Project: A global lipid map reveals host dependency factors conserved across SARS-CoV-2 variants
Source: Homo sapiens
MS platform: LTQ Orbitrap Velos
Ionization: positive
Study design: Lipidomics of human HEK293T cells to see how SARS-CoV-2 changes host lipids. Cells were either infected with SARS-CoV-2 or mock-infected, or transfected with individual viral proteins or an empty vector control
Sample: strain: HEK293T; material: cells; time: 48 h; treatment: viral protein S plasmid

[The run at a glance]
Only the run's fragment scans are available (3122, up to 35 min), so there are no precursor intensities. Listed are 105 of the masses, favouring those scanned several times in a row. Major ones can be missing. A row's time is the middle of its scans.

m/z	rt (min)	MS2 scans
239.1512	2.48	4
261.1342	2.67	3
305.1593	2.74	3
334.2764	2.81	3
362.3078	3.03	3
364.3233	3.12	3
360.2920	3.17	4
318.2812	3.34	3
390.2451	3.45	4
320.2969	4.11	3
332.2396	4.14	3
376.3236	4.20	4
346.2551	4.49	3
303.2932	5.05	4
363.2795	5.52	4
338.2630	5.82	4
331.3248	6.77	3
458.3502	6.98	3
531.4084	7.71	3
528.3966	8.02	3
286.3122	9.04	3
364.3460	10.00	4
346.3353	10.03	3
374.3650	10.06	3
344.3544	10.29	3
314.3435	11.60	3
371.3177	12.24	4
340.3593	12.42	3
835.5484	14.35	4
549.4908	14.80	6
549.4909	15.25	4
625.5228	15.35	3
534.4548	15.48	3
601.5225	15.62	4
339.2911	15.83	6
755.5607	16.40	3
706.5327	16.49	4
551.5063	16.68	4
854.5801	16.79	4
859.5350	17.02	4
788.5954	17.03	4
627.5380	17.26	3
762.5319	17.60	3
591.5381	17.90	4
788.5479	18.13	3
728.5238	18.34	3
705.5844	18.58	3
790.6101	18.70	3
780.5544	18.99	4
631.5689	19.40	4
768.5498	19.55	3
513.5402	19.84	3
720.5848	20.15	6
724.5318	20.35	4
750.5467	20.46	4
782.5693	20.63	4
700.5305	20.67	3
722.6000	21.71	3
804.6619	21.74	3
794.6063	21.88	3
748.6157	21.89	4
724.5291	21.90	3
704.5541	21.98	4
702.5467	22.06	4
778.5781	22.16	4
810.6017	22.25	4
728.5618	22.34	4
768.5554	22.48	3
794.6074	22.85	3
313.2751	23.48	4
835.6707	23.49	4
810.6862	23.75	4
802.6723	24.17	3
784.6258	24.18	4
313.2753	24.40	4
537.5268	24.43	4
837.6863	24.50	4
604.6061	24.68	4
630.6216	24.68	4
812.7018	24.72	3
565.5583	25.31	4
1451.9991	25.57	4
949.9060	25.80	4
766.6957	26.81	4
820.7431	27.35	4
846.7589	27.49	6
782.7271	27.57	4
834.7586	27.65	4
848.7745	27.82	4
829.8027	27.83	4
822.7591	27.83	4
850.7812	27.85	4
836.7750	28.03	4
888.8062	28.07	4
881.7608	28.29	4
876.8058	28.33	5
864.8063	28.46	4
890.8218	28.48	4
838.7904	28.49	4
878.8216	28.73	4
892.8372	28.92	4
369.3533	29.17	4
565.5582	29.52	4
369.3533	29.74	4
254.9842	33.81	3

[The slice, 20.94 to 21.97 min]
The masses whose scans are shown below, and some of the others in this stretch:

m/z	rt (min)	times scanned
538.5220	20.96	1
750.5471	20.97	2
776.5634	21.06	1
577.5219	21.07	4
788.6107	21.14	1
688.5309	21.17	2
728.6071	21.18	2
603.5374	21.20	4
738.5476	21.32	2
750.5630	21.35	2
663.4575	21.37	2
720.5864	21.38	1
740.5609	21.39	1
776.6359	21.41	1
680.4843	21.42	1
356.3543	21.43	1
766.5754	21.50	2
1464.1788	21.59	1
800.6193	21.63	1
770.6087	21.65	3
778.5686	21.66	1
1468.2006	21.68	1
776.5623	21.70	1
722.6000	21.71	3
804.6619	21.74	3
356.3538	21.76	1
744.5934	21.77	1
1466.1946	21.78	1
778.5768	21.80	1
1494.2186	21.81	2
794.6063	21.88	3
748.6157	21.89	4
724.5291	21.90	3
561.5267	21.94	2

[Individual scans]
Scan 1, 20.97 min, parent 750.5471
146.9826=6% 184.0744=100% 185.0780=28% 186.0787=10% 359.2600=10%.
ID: Ion formula probably C43H77NO7P+.
Peak formulas, by exact mass:
  359.2600: C23H35O3+
  184.0744: C5H15NO4P+

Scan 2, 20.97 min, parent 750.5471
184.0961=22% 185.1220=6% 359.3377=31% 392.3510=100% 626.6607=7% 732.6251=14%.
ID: Ion formula probably C43H77NO7P+. A better scan would help confirm this.

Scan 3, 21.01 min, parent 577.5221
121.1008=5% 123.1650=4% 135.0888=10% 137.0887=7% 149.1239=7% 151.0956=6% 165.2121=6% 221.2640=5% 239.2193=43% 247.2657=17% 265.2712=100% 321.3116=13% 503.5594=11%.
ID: Composition C37H69O4+; not identified further. A better scan would help confirm this. Much of the strong signal is not assigned to this ion.

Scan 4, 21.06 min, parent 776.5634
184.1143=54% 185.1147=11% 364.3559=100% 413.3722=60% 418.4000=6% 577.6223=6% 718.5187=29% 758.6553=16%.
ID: Ion formula probably C45H79NO7P+. A better scan would help confirm this. Much of the strong signal is not assigned to this ion.

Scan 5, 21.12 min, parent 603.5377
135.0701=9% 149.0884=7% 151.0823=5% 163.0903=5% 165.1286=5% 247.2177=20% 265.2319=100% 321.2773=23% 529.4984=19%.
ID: Ion formula probably C39H71O4+. A better scan would help confirm this. Much of the strong signal is not assigned to this ion.

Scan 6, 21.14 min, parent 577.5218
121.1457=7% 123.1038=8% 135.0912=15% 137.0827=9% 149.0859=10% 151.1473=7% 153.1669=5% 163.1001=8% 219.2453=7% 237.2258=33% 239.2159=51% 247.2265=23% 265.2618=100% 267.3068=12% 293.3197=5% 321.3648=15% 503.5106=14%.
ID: Composition C37H69O4+; not identified further. A better scan would help confirm this. Much of the strong signal is not assigned to this ion.

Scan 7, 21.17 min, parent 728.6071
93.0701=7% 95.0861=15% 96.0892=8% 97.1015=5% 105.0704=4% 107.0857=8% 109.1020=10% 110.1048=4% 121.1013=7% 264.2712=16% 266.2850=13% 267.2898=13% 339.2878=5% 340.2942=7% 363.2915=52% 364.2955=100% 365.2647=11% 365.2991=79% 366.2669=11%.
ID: Ion formula probably C42H82NO8+.

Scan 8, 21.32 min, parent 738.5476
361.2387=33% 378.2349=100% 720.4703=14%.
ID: Composition C42H77NO7P+; not identified further. A better scan would help confirm this.
Peak formulas, by exact mass:
  378.2349: C22H35O3P+•
  361.2387: C22H33O4+

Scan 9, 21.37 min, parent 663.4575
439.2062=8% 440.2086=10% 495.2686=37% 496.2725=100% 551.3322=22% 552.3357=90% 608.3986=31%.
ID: Likely Tris(2,4-di-tert-butylphenyl)phosphate, CC(C)(C)c1ccc(OP(=O)(Oc2ccc(C(C)(C)C)cc2C(C)(C)C)Oc2ccc(C(C)(C)C)cc2C(C)(C)C)c(C(C)(C)C)c1 (C42H63O4P, [M+H]+).

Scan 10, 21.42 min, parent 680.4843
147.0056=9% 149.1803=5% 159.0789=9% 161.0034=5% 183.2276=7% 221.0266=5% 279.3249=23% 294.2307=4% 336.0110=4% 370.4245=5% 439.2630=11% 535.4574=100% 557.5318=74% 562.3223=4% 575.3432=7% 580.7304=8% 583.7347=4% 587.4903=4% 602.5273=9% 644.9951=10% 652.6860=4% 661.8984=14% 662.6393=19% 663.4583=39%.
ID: Appears at about the same time as scan 9, and the two masses fit one molecule, C42H63O4P, as [M+H]+ there and [M+NH4]+ here. That would make the ion C42H67NO4P+.

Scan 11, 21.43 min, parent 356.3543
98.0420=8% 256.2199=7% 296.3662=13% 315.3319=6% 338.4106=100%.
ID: Composition C22H46NO2+; not identified further. Much of the strong signal is not assigned to this ion.

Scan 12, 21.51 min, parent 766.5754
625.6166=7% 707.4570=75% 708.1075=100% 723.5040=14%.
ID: Ion formula probably C44H81NO7P+. A better scan would help confirm this. Much of the strong signal is not assigned to this ion.

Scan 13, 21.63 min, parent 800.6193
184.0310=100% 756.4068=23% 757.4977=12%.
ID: Ion formula probably C45H87NO8P+. A better scan would help confirm this.

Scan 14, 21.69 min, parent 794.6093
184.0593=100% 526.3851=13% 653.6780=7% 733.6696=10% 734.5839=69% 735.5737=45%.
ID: Ion formula probably C46H85NO7P+. A better scan would help confirm this.

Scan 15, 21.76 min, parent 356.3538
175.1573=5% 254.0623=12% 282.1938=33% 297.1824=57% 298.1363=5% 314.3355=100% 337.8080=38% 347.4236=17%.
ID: Ion formula probably C22H46NO2+. Much of the strong signal is not assigned to this ion.

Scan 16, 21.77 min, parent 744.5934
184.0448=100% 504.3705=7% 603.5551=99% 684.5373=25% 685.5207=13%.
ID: Ion formula probably C42H83NO7P+.
Peak formulas, by exact mass:
  685.5207: C39H74O7P+ (loss of C3H9N)
  684.5373: C39H75NO6P+ (loss of C3H8O)

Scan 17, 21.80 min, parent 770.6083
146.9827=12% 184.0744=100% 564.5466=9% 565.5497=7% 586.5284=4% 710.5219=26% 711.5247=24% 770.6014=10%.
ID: Ion formula probably C42H86NNaO7P+.
Peak formulas, by exact mass:
  770.6014: precursor
  146.9827: C2H5NaO4P+

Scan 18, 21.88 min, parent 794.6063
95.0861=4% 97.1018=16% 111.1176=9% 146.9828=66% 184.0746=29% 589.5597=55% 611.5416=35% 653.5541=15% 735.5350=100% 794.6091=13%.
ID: A weak lead: PC O-36:2, C44H86NO7P, [M+Na]+.
Peak formulas, by exact mass:
  794.6091: precursor
  735.5350: C41H77NaO7P+ (loss of C3H9N)
  589.5597: C39H73O3+
  146.9828: C2H5NaO4P+
  111.1176: C8H15+
  97.1018: C7H13+
  95.0861: C7H11+

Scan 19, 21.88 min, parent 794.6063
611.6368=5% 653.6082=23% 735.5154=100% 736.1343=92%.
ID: Composition C44H86NNaO7P+; not identified further. A better scan would help confirm this.

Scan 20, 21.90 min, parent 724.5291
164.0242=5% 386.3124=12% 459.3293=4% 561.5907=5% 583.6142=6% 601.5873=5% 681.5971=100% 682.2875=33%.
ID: Composition C39H76NNaO7P+; not identified further. A better scan would help confirm this. Much of the strong signal is not assigned to this ion.

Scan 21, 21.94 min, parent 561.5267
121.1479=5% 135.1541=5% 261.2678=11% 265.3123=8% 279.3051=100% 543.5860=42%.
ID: Ion formula probably C37H69O3+. A better scan would help confirm this.

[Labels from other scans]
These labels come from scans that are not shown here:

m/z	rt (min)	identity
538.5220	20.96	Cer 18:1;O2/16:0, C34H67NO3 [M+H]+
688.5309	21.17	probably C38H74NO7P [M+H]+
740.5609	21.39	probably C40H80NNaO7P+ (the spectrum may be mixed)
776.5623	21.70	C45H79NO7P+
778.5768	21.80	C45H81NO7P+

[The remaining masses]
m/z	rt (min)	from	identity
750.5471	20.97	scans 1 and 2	tentatively C43H77NO7P+
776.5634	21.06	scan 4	tentatively C45H79NO7P+ (the spectrum may be mixed)
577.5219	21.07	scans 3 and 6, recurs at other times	probably C37H69O4+ (the spectrum may be mixed) (perhaps background, or a peak's tail)
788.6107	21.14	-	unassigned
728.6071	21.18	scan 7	tentatively C42H82NO8+
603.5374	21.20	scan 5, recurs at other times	tentatively C39H71O4+ (the spectrum may be mixed) (perhaps background, or a peak's tail)
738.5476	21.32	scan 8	probably C42H77NO7P+
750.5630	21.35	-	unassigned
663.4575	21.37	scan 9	likely Tris(2,4-di-tert-butylphenyl)phosphate, C42H63O4P [M+H]+, usually a lab contaminant
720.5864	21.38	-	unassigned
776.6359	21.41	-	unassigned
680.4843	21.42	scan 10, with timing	probably [M+NH4]+ of the molecule that gives 663.4575 (likely Tris(2,4-di-tert-butylphenyl)phosphate), usually a lab contaminant
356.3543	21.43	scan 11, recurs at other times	probably C22H46NO2+ (the spectrum may be mixed) (perhaps background, or a peak's tail)
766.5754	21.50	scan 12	tentatively C44H81NO7P+ (the spectrum may be mixed)
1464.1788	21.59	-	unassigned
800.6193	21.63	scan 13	tentatively C45H87NO8P+
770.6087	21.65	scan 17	tentatively C42H86NNaO7P+
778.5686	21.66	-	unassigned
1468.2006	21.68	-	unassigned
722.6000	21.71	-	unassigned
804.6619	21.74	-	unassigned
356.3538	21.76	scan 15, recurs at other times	tentatively C22H46NO2+ (the spectrum may be mixed) (perhaps background, or a peak's tail)
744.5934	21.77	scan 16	tentatively C42H83NO7P+
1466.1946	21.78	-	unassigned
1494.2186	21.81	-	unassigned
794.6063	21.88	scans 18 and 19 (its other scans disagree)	tentatively PC O-36:2, C44H86NO7P [M+Na]+
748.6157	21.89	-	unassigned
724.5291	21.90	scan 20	probably C39H76NNaO7P+ (the spectrum may be mixed)
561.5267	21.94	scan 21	tentatively C37H69O3+

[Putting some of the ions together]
- At 21.37 min, 2 masses probably come from one molecule, likely Tris(2,4-di-tert-butylphenyl)phosphate (C42H63O4P), usually a lab contaminant: 663.4575 [M+H]+ and 680.4843 [M+NH4]+.